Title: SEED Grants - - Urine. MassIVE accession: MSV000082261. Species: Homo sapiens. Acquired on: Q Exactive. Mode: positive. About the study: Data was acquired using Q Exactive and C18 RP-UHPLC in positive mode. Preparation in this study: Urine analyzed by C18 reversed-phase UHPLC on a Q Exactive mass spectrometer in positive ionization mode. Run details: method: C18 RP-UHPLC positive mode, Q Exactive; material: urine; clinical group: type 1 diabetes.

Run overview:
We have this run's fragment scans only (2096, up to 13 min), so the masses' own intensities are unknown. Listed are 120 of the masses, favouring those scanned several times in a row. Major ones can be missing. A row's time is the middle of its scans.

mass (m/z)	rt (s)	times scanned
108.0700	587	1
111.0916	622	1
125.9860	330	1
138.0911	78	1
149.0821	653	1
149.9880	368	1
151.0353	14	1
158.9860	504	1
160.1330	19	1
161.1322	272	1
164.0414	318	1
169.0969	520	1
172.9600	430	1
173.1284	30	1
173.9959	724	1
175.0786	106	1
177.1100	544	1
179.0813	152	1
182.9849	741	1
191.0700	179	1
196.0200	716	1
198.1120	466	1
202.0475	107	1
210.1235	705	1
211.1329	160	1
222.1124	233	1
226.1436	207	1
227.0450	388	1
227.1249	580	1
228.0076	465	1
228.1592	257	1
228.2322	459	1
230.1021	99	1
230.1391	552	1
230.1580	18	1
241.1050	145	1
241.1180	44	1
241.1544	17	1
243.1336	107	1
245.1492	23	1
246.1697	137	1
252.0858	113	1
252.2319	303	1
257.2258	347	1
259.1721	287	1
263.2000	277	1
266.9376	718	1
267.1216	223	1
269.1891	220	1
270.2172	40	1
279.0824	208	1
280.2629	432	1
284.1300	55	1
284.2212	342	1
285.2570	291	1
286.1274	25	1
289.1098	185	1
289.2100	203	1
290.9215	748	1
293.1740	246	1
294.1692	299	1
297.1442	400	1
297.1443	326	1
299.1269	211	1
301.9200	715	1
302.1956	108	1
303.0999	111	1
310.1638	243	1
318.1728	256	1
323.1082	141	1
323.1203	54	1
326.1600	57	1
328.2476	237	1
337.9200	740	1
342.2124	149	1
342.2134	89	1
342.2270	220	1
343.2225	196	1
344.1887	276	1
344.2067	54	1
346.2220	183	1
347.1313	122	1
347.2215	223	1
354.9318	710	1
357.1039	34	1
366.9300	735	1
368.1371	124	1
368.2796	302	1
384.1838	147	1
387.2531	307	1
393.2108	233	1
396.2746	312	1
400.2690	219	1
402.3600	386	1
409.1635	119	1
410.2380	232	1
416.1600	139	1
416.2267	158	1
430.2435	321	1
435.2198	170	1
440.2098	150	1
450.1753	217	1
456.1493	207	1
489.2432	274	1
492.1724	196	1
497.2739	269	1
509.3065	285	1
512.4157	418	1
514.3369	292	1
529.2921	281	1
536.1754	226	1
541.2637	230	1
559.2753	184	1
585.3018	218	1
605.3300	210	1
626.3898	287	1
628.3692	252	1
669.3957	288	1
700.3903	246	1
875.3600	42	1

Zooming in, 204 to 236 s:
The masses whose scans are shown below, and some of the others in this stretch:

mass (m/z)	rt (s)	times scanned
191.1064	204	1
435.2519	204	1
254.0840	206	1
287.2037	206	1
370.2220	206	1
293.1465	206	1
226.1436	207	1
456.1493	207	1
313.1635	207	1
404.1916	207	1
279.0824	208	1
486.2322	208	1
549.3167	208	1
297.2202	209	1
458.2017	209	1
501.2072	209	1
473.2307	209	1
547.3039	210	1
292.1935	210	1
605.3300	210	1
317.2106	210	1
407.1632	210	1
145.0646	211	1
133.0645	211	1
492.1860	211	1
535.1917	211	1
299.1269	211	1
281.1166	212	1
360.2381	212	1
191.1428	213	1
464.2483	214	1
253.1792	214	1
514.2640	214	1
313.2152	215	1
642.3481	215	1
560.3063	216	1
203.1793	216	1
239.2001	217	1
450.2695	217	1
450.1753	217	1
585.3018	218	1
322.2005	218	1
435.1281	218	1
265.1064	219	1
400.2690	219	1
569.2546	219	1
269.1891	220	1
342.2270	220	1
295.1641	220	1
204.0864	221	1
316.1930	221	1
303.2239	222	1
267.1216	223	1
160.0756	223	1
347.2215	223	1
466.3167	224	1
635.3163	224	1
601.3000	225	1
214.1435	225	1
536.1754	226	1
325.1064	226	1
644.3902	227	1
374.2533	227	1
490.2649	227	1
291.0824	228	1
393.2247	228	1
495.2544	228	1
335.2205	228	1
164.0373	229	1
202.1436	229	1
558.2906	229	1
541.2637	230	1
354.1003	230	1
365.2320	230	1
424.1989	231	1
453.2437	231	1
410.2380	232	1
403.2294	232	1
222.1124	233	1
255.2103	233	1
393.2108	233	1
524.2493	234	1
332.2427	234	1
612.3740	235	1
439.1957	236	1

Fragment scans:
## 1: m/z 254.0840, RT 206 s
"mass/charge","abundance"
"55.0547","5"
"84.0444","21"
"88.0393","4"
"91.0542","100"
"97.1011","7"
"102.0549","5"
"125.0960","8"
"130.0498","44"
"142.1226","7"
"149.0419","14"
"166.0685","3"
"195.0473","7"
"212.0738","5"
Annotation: [M+H]+ of C12H15NO3S, probably Benzylmercapturic acid, CC(=O)NC(CSCc1ccccc1)C(=O)O. Confidence 0.76. Class: Carboxylic acids and derivatives.
Structure candidates for C12H15NO3S [M+H]+, most likely first:
- 76% Benzylmercapturic acid, CC(=O)NC(CSCc1ccccc1)C(=O)O
- 24% not listed
Peak assignments:
- m/z 212.0738 C10H14NO2S+ (loss of C2H2O)
- m/z 195.0473 C10H11O2S+ (loss of C2H5NO)
- m/z 149.0419 C9H9S+
- m/z 130.0498 C5H8NO3+
- m/z 125.0960 C8H13O+
- m/z 102.0549 C4H8NO2+
- m/z 97.1011 C7H13+
- m/z 91.0542 C7H7+ benzyl/tropylium
- m/z 84.0444 C4H6NO+
- m/z 55.0547 C4H7+

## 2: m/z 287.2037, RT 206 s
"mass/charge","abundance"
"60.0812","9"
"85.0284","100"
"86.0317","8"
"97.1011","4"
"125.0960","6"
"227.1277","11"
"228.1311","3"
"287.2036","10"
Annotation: Ion formula probably C15H28NO4+. The selected precursor is its M+1 isotope peak. Confidence 0.60.

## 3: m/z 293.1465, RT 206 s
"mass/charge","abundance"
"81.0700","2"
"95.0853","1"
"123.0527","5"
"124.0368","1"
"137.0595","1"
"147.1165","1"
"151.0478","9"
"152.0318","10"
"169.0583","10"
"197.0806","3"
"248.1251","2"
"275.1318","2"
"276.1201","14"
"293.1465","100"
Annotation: Tentatively the lipid FA 8:1 amide of glutamine (C13H22N2O4, [M+Na]+). Confidence 0.56.
Peak assignments:
- m/z 293.1465 precursor
- m/z 276.1201 C13H19NNaO4+ (loss of NH3)
- m/z 248.1251 C12H19NNaO3+ (loss of CH3NO)
- m/z 197.0806 C10H13O4+ (loss of C3H9N2Na)
- m/z 169.0583 C5H10N2NaO3+
- m/z 152.0318 C5H7NNaO3+
- m/z 151.0478 C5H8N2NaO2+
- m/z 147.1165 C11H15+
- m/z 137.0595 C8H9O2+
- m/z 124.0368 C4H7NNaO2+
- m/z 123.0527 C4H8N2NaO+
- m/z 95.0853 C7H11+
- m/z 81.0700 C6H9+

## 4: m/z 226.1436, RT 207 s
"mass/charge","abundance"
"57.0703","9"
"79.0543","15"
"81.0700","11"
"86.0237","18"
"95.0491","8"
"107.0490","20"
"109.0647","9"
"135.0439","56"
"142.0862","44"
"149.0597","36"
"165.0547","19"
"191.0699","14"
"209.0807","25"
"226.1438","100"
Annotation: Ion C12H20NO3+, likely [M+H]+ of C12H19NO3; structure open. Confidence 0.78.
Peak assignments:
- m/z 226.1438 precursor
- m/z 149.0597 C9H9O2+
- m/z 142.0862 C7H12NO2+ (loss of C5H8O)
- m/z 109.0647 C7H9O+
- m/z 107.0490 C7H7O+
- m/z 95.0491 C6H7O+
- m/z 86.0237 C3H4NO2+
- m/z 81.0700 C6H9+
- m/z 79.0543 C6H7+
- m/z 57.0703 C4H9+

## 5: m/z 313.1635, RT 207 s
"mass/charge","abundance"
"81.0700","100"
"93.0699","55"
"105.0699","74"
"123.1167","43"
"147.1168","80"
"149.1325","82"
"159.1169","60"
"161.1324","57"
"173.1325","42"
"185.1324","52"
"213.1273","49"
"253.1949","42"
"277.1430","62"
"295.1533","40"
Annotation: Precursor loses H2O to 295.1533, 2 H2O to 277.1430. Low-mass fragments fit 173.1325 C13H17+, 161.1324 C12H17+, 159.1169 C12H15+, 149.1325 C11H17+, 147.1168 C11H15+, 123.1167 C9H15+, 105.0699 C8H9+, 93.0699 C7H9+, 81.0700 C6H9+.

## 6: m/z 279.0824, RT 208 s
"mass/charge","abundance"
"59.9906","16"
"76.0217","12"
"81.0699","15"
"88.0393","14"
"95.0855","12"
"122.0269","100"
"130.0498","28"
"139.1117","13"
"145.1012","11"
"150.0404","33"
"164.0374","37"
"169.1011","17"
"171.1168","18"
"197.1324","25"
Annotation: Formula candidates: C10H19N2O3S2+, score 0.19. Precursor loses C5H7NO3 to 150.0404. Low-mass fragments fit 139.1117 C9H15O+, 130.0498 C5H8NO3+, 95.0855 C7H11+, 88.0393 C3H6NO2+, 81.0699 C6H9+.

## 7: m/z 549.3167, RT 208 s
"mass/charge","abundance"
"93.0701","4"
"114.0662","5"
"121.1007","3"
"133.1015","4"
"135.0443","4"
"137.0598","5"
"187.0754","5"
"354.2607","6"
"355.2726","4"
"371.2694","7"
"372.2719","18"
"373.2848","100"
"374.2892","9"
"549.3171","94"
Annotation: Ion C29H45N2O8+, likely [M+H]+ of C29H44N2O8; structure open. Confidence 0.82.
Peak assignments:
- m/z 549.3171 precursor
- m/z 373.2848 C23H37N2O2+
- m/z 371.2694 C23H35N2O2+
- m/z 187.0754 C12H11O2+
- m/z 137.0598 C8H9O2+
- m/z 135.0443 C8H7O2+
- m/z 133.1015 C10H13+

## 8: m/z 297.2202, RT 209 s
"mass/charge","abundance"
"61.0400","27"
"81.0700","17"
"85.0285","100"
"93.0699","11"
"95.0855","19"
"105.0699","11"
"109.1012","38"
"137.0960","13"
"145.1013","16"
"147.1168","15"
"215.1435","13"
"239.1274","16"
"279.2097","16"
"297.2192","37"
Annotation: Ion formula probably C21H29O+. This scan alone may not settle the call. Confidence 0.74.
Peak assignments:
- m/z 297.2192 precursor
- m/z 279.2097 C21H27+ (loss of H2O)
- m/z 215.1435 C15H19O+ (loss of C6H10)
- m/z 147.1168 C11H15+
- m/z 145.1013 C11H13+
- m/z 137.0960 C9H13O+
- m/z 109.1012 C8H13+
- m/z 105.0699 C8H9+
- m/z 95.0855 C7H11+
- m/z 93.0699 C7H9+
- m/z 81.0700 C6H9+

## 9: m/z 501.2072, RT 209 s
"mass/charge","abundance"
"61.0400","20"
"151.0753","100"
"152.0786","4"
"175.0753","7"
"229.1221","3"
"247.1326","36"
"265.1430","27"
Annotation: Formula candidates: C22H33N2O11+, score 0.62. If C22H33N2O11+: assigned product ions: 265.1430 C15H21O4+, 247.1326 C15H19O3+, 175.0753 C11H11O2+, 151.0753 C9H11O2+.

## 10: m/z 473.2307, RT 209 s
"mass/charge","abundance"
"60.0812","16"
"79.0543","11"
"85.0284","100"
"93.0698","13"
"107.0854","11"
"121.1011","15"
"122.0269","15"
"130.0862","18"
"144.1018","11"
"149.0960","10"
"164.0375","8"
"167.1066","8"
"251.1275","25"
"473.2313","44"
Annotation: Ion formula probably C22H37N2O7S+. Confidence 0.78.
Structure candidates for C22H36N2O7S [M+H]+, most likely first:
- 13% CCC=CCC=CC(CC(=O)OC(CC(=O)[O-])C[N+](C)(C)C)SCC(NC(C)=O)C(=O)O (in silico)
- 87% not listed
Peak assignments:
- m/z 473.2313 precursor
- m/z 251.1275 C14H19O4+
- m/z 167.1066 C10H15O2+
- m/z 164.0375 C5H10NO3S+
- m/z 149.0960 C10H13O+
- m/z 144.1018 C7H14NO2+
- m/z 130.0862 C6H12NO2+
- m/z 122.0269 C3H8NO2S+
- m/z 121.1011 C9H13+
- m/z 107.0854 C8H11+
- m/z 93.0698 C7H9+
- m/z 85.0284 C4H5O2+
- m/z 79.0543 C6H7+
- m/z 60.0812 C3H10N+

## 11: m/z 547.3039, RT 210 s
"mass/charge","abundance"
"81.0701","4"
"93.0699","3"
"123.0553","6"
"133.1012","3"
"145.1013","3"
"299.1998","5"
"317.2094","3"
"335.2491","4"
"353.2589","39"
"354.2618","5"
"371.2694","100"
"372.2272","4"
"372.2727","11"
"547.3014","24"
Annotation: Ion formula probably C29H43N2O8+. Confidence 0.59.
Peak assignments:
- m/z 547.3014 precursor
- m/z 371.2694 C23H35N2O2+
- m/z 353.2589 C23H33N2O+
- m/z 299.1998 C20H27O2+
- m/z 123.0553 C6H7N2O+

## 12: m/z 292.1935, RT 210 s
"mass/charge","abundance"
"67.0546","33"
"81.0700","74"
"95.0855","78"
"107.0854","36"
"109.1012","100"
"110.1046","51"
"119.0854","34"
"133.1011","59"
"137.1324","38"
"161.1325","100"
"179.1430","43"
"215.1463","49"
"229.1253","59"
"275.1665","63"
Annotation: Ion C14H30NO3S+, likely [M+NH4]+ of C14H26O3S; structure open. This scan alone may not settle the call. Confidence 0.86.
Peak assignments:
- m/z 275.1665 C14H27O3S+ (loss of NH3)
- m/z 229.1253 C12H21O2S+
- m/z 215.1463 C12H23OS+ (loss of C2H7NO2)
- m/z 179.1430 C12H19O+
- m/z 161.1325 C12H17+
- m/z 137.1324 C10H17+
- m/z 133.1011 C10H13+
- m/z 119.0854 C9H11+
- m/z 109.1012 C8H13+
- m/z 107.0854 C8H11+
- m/z 95.0855 C7H11+
- m/z 81.0700 C6H9+
- m/z 67.0546 C5H7+

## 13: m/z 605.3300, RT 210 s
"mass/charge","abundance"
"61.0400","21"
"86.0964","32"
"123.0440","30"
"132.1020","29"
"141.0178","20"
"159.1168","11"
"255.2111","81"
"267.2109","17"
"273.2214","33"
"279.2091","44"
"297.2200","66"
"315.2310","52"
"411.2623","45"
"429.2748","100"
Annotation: Low-mass fragments fit 159.1168 C12H15+, 132.1020 C6H14NO2+, 123.0440 C7H7O2+, 86.0964 C5H12N+.

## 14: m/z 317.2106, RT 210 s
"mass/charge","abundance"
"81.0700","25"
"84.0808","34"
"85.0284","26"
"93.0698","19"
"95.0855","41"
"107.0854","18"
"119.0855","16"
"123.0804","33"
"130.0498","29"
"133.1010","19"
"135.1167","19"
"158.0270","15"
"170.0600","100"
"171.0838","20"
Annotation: Low-mass fragments fit 135.1167 C10H15+, 133.1010 C10H13+, 123.0804 C8H11O+, 119.0855 C9H11+, 107.0854 C8H11+, 95.0855 C7H11+, 93.0698 C7H9+, 85.0284 C4H5O2+, 84.0808 C5H10N+, 81.0700 C6H9+.

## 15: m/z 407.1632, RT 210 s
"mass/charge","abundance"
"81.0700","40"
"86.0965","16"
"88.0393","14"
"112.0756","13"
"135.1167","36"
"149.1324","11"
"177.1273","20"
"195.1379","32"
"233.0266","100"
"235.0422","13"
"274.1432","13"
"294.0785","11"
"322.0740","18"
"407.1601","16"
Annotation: Ion C20H27N2O5S+, likely [M+H]+ of C20H26N2O5S; structure open. This scan alone may not settle the call. Confidence 0.86.
Peak assignments:
- m/z 407.1601 precursor
- m/z 322.0740 C15H16NO5S+ (loss of C5H11N)
- m/z 294.0785 C14H16NO4S+
- m/z 274.1432 C16H20NO3+
- m/z 235.0422 C12H11O3S+
- m/z 233.0266 C12H9O3S+
- m/z 195.1379 C12H19O2+
- m/z 177.1273 C12H17O+
- m/z 149.1324 C11H17+
- m/z 135.1167 C10H15+
- m/z 112.0756 C6H10NO+
- m/z 88.0393 C3H6NO2+
- m/z 86.0965 C5H12N+
- m/z 81.0700 C6H9+

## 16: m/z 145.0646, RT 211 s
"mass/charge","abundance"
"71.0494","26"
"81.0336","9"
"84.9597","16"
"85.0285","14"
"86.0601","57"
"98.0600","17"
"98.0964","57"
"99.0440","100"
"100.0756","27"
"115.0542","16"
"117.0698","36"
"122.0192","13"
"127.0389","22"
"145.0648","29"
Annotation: Ion formula probably C10H9O+. Some main peaks are unassigned, so the spectrum may be mixed.

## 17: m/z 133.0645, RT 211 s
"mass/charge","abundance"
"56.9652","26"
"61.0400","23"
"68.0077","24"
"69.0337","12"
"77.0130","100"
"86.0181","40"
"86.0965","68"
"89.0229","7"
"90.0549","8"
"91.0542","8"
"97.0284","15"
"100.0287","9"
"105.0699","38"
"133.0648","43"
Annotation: Precursor loses CO to 105.0699. Low-mass fragments fit 105.0699 C8H9+, 91.0542 C7H7+, 86.0965 C5H12N+, 69.0337 C4H5O+.

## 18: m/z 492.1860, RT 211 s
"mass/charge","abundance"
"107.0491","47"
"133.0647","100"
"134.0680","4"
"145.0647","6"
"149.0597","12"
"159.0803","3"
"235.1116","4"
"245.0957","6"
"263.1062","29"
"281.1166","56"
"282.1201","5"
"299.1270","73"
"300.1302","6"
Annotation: [M+NH4]+ of C24H26O10; a weak lead is Enterolactone 3''-glucuronide, O=C1OCC(Cc2cccc(OC3OC(C(=O)O)C(O)C(O)C3O)c2)C1Cc1cccc(O)c1 or something close to it. Confidence 0.52. Class: Lignan glycosides.
Structure candidates for C24H26O10 [M+NH4]+, most likely first:
- 26% Enterolactone 3''-glucuronide, O=C1OCC(Cc2cccc(OC3OC(C(=O)O)C(O)C(O)C3O)c2)C1Cc1cccc(O)c1
- 24% Enterolactone 3'-glucuronide, O=C1OCC(Cc2cccc(O)c2)C1Cc1cccc(OC2OC(C(=O)O)C(O)C(O)C2O)c1
- 50% not listed
Peak assignments:
- m/z 299.1270 C18H19O4+
- m/z 281.1166 C18H17O3+
- m/z 263.1062 C18H15O2+
- m/z 245.0957 C18H13O+
- m/z 235.1116 C17H15O+
- m/z 149.0597 C9H9O2+
- m/z 145.0647 C10H9O+
- m/z 133.0647 C9H9O+
- m/z 107.0491 C7H7O+

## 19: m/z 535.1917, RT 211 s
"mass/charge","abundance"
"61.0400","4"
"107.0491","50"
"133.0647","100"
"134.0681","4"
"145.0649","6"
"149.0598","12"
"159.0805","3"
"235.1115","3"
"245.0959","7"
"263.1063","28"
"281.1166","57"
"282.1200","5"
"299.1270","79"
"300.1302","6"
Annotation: Formula candidates: C25H31N2O11+, score 0.48. Low-mass fragments fit 107.0491 C7H7O+.

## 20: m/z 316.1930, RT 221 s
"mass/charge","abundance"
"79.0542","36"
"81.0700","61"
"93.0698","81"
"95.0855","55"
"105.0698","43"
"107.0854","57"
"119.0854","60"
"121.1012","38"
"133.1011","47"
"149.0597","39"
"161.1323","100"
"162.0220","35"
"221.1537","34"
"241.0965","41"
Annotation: Ion formula probably C16H30NO3S+. Confidence 0.78.
Peak assignments:
- m/z 221.1537 C14H21O2+
- m/z 162.0220 C5H8NO3S+
- m/z 161.1323 C12H17+
- m/z 149.0597 C9H9O2+
- m/z 133.1011 C10H13+
- m/z 121.1012 C9H13+
- m/z 119.0854 C9H11+
- m/z 107.0854 C8H11+
- m/z 105.0698 C8H9+
- m/z 95.0855 C7H11+
- m/z 93.0698 C7H9+
- m/z 81.0700 C6H9+
- m/z 79.0542 C6H7+

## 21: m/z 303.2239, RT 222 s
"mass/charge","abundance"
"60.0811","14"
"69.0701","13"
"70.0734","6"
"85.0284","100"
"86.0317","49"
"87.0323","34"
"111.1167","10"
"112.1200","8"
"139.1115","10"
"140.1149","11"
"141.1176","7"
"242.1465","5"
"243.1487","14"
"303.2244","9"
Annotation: Low-mass fragments fit 85.0284 C4H5O2+, 69.0701 C5H9+, 60.0811 C3H10N+.

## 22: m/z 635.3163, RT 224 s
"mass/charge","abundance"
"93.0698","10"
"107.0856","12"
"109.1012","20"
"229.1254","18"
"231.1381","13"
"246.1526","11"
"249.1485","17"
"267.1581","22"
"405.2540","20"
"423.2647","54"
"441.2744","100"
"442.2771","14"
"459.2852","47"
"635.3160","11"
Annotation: Precursor loses C6H8O6 to 459.2852. Low-mass fragments fit 109.1012 C8H13+, 107.0856 C8H11+, 93.0698 C7H9+.

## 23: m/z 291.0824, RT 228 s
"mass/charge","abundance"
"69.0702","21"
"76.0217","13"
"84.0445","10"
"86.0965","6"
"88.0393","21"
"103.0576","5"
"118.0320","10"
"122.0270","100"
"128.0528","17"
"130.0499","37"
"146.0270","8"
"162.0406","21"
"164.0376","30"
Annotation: Formula candidates: C11H19N2O3S2+, score 0.22. Precursor loses C5H7NO3 to 162.0406. Low-mass fragments fit 130.0499 C5H8NO3+, 88.0393 C3H6NO2+, 86.0965 C5H12N+, 84.0445 C4H6NO+, 69.0702 C5H9+.

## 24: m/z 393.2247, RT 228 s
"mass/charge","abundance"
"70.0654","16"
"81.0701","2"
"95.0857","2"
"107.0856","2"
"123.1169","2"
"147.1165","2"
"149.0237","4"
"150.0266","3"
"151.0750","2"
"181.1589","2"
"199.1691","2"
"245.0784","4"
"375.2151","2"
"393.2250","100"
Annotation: Precursor loses H2O to 375.2151. Low-mass fragments fit 147.1165 C11H15+, 123.1169 C9H15+, 107.0856 C8H11+, 95.0857 C7H11+, 81.0701 C6H9+, 70.0654 C4H8N+.

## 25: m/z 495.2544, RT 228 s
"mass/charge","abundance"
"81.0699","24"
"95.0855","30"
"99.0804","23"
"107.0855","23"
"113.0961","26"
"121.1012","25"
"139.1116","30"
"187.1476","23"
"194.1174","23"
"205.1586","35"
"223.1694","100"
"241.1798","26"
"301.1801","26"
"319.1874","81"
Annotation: Formula candidates: C21H39N2O11+, score 0.48. Low-mass fragments fit 139.1116 C9H15O+, 121.1012 C9H13+, 113.0961 C7H13O+, 107.0855 C8H11+, 99.0804 C6H11O+, 95.0855 C7H11+, 81.0699 C6H9+.

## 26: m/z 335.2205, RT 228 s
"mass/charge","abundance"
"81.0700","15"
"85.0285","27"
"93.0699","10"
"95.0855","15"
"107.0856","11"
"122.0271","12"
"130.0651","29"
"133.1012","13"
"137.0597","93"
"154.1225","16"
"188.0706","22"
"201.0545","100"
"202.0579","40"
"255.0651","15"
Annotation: Ion formula probably C20H31O4+. This scan alone may not settle the call. Some main peaks are unassigned, so the spectrum may be mixed.

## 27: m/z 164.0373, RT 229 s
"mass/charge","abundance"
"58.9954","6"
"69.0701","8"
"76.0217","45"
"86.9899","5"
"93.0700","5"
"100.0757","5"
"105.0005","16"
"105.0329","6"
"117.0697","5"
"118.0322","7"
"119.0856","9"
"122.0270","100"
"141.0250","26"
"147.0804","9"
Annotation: [M+H]+ of C5H9NO3S; probably N-acetyl-l-cysteine, CC(=O)NC(CS)C(=O)O or a near isomer. Confidence 0.72. Class: Carboxylic acids and derivatives.
Structure candidates for C5H9NO3S [M+H]+, most likely first:
- 42% N-acetyl-l-cysteine, CC(=O)NC(CS)C(=O)O
- 58% not listed
Peak assignments:
- m/z 122.0270 C3H8NO2S+ (loss of C2H2O)
- m/z 118.0322 C4H8NOS+ (loss of CH2O2)
- m/z 105.0005 C3H5O2S+ (loss of C2H5NO)
- m/z 100.0757 C5H10NO+ (loss of O2S)
- m/z 86.9899 C3H3OS+ (loss of C2H7NO2)
- m/z 76.0217 C2H6NS+ (loss of C3H4O3)
- m/z 69.0701 C5H9+ (loss of HNO3S)
- m/z 58.9954 C2H3S+

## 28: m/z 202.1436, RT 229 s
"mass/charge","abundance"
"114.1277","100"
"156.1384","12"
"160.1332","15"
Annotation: [M+H]+ of C10H19NO3, probably N-Acetylaminooctanoic acid, CCCCCCC(NC(C)=O)C(=O)O. Confidence 0.73.
Structure candidates for C10H19NO3 [M+H]+, most likely first:
- 73% N-Acetylaminooctanoic acid, CCCCCCC(NC(C)=O)C(=O)O
- 27% not listed
Peak assignments:
- m/z 160.1332 C8H18NO2+ (loss of C2H2O)
- m/z 156.1384 C9H18NO+ (loss of CH2O2)
- m/z 114.1277 C7H16N+ (loss of C3H4O3)

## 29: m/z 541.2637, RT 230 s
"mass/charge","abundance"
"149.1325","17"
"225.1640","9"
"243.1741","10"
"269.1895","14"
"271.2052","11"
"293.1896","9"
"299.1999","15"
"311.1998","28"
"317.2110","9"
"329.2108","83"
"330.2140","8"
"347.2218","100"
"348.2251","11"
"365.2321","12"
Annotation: [M+H]+ of C27H40O11; a weak lead is CC12CCC(OC3OC(C(=O)O)C(O)C(O)C3O)CC1CCC1C2C(=O)CC2(C)C1CCC2(O)C(=O)CO or something close to it. Confidence 0.52. Class: Steroids and steroid derivatives.
Structure candidates for C27H40O11 [M+H]+, most likely first:
- 33% CC12CCC(OC3OC(C(=O)O)C(O)C(O)C3O)CC1CCC1C2C(=O)CC2(C)C1CCC2(O)C(=O)CO
- 23% CC12CCC(O)CC1CCC1C2C(=O)CC2(C)C1CCC2(O)C(=O)COC1OC(C(=O)O)C(O)C(O)C1O
- 44% not listed
Peak assignments:
- m/z 365.2321 C21H33O5+
- m/z 347.2218 C21H31O4+
- m/z 329.2108 C21H29O3+
- m/z 317.2110 C20H29O3+
- m/z 311.1998 C21H27O2+
- m/z 299.1999 C20H27O2+
- m/z 293.1896 C21H25O+
- m/z 271.2052 C19H27O+
- m/z 269.1895 C19H25O+
- m/z 243.1741 C17H23O+
- m/z 225.1640 C17H21+
- m/z 149.1325 C11H17+

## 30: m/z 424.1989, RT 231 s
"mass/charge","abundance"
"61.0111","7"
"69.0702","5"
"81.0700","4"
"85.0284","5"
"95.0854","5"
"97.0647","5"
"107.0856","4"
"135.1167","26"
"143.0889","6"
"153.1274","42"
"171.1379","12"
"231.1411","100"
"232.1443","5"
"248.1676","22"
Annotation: Formula candidates: C18H34NO8S+, score 0.46. Precursor loses C6H8O6 to 248.1676. Low-mass fragments fit 171.1379 C10H19O2+, 153.1274 C10H17O+, 135.1167 C10H15+, 97.0647 C6H9O+, 95.0854 C7H11+, 85.0284 C4H5O2+, 69.0702 C5H9+.

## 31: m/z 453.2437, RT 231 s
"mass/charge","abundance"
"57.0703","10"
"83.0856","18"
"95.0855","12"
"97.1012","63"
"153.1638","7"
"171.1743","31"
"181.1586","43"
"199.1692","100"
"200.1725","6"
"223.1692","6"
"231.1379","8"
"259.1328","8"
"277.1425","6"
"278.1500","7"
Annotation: Formula candidates: C19H37N2O10+, score 0.29. Low-mass fragments fit 171.1743 C11H23O+, 153.1638 C11H21+, 97.1012 C7H13+, 95.0855 C7H11+, 83.0856 C6H11+, 57.0703 C4H9+.

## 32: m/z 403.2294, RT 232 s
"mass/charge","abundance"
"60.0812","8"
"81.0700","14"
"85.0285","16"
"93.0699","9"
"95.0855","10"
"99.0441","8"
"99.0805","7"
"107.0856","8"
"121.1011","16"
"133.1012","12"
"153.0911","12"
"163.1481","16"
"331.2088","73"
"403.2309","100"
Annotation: Ion formula probably C18H36NaO8+. Confidence 0.63.
Structure candidates for C18H36O8 [M+Na]+, most likely first:
- 19% CCC(C)COCCOCCOCCOCCOCCOCCC(=O)O
- 6% CCCCCOCCOCCOCCOCCOCCOCCC(=O)O
- 75% not listed
Peak assignments:
- m/z 403.2309 precursor
- m/z 331.2088 C15H32NaO6+ (loss of C3H4O2)
- m/z 163.1481 C12H19+
- m/z 153.0911 C9H13O2+
- m/z 133.1012 C10H13+
- m/z 121.1011 C9H13+
- m/z 107.0856 C8H11+
- m/z 99.0805 C6H11O+
- m/z 99.0441 C5H7O2+
- m/z 95.0855 C7H11+
- m/z 93.0699 C7H9+
- m/z 85.0285 C4H5O2+
- m/z 81.0700 C6H9+

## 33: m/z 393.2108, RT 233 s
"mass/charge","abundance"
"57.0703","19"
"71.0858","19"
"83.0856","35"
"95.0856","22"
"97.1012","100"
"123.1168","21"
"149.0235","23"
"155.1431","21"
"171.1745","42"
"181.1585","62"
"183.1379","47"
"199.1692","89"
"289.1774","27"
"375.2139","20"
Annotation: Ion formula probably C18H33O9+. This ion alone may not settle the call. Confidence 0.86.
Peak assignments:
- m/z 199.1692 C12H23O2+
- m/z 183.1379 C11H19O2+
- m/z 181.1585 C12H21O+
- m/z 171.1745 C11H23O+
- m/z 155.1431 C10H19O+
- m/z 149.0235 C8H5O3+
- m/z 123.1168 C9H15+
- m/z 97.1012 C7H13+
- m/z 95.0856 C7H11+
- m/z 83.0856 C6H11+
- m/z 71.0858 C5H11+
- m/z 57.0703 C4H9+

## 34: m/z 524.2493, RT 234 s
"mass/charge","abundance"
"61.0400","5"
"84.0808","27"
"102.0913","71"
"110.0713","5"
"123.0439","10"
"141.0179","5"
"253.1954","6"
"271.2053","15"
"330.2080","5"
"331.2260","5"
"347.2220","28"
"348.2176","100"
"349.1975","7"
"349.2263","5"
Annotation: Ion formula probably C26H38NO10+. This scan alone may not settle the call. Confidence 0.70.
Peak assignments:
- m/z 348.2176 C20H30NO4+
- m/z 347.2220 C21H31O4+
- m/z 331.2260 C21H31O3+
- m/z 271.2053 C19H27O+
- m/z 253.1954 C19H25+
- m/z 141.0179 C6H5O4+
- m/z 123.0439 C7H7O2+
- m/z 102.0913 C5H12NO+
- m/z 84.0808 C5H10N+

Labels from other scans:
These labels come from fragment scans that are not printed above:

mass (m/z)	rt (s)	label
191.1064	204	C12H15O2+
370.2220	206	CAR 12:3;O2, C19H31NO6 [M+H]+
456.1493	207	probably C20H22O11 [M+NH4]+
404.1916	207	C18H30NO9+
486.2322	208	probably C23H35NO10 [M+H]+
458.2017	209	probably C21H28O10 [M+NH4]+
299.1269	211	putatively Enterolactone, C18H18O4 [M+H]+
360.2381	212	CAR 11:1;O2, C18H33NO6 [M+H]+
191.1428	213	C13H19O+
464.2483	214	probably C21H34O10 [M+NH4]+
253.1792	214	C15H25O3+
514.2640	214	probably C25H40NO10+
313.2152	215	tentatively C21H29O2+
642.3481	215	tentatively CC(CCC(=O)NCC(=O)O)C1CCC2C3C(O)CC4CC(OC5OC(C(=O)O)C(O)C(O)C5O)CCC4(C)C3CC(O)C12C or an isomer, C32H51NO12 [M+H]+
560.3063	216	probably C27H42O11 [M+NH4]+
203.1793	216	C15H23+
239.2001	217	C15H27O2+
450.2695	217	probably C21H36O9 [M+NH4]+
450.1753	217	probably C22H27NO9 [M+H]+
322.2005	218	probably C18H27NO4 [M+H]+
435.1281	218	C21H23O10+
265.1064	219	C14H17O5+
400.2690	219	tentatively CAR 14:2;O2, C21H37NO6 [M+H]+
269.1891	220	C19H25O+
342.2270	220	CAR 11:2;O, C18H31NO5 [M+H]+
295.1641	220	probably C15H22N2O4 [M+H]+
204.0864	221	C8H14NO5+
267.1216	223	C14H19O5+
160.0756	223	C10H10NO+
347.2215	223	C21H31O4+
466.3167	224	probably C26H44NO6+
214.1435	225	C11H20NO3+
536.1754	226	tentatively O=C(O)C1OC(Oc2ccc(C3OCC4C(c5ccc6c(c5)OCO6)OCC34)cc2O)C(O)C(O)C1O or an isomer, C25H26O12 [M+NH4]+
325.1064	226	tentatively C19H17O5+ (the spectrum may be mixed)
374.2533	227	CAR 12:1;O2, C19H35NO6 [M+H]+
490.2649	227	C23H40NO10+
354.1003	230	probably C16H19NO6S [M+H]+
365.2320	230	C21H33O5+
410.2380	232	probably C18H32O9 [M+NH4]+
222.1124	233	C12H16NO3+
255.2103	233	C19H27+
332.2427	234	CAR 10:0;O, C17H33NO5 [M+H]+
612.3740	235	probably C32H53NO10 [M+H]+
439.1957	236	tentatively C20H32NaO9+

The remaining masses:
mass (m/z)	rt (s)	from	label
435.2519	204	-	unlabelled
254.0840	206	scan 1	likely Benzylmercapturic acid, C12H15NO3S [M+H]+
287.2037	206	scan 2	perhaps an isotope peak of C15H28NO4+
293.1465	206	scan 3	tentatively FA 8:1 amide of glutamine, C13H22N2O4 [M+Na]+
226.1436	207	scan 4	probably C12H19NO3 [M+H]+
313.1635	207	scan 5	unlabelled
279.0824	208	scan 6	unlabelled
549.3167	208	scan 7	probably C29H44N2O8 [M+H]+
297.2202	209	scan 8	tentatively C21H29O+
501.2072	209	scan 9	unlabelled
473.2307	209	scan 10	tentatively C22H37N2O7S+
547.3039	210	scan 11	tentatively C29H43N2O8+
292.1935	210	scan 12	probably C14H26O3S [M+NH4]+
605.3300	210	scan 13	unlabelled
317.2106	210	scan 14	unlabelled
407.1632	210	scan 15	probably C20H26N2O5S [M+H]+
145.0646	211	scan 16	tentatively C10H9O+ (the spectrum may be mixed)
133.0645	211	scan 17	unlabelled
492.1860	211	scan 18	tentatively Enterolactone 3''-glucuronide or an isomer, C24H26O10 [M+NH4]+
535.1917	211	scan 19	unlabelled
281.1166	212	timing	probably [M+H-H2O]+ of the molecule that gives 299.1269 (putatively Enterolactone)
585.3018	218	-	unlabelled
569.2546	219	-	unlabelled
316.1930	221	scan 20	tentatively C16H30NO3S+
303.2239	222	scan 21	unlabelled
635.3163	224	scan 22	unlabelled
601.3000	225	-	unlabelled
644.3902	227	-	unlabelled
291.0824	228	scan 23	unlabelled
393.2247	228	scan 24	unlabelled
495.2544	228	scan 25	unlabelled
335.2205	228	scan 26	tentatively C20H31O4+ (the spectrum may be mixed)
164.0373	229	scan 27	likely N-acetyl-l-cysteine or an isomer, C5H9NO3S [M+H]+
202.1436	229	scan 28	likely N-Acetylaminooctanoic acid, C10H19NO3 [M+H]+
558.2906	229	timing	probably [M+NH4]+ of the molecule that gives 541.2637 (C27H40O11)
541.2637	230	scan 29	tentatively CC12CCC(OC3OC(C(=O)O)C(O)C(O)C3O)CC1CCC1C2C(=O)CC2(C)C1CCC2(O)C(=O)CO or an isomer, C27H40O11 [M+H]+
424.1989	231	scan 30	unlabelled
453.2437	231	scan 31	unlabelled
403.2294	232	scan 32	tentatively C18H36NaO8+
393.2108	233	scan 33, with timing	probably [M+H]+ of the molecule that gives 410.2380 (C18H32O9)
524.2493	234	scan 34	tentatively C26H38NO10+

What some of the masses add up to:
- At 211 s, 2 masses probably come from one molecule, putatively Enterolactone (C18H18O4): 299.1269 [M+H]+ and 281.1166 [M+H-H2O]+.
- At 230 s, 2 masses probably come from one molecule, tentatively CC12CCC(OC3OC(C(=O)O)C(O)C(O)C3O)CC1CCC1C2C(=O)CC2(C)C1CCC2(O)C(=O)CO or an isomer (C27H40O11): 541.2637 [M+H]+ and 558.2906 [M+NH4]+.
- At 232 s, 2 masses probably come from one molecule, C18H32O9: 410.2380 [M+NH4]+ and 393.2108 [M+H]+.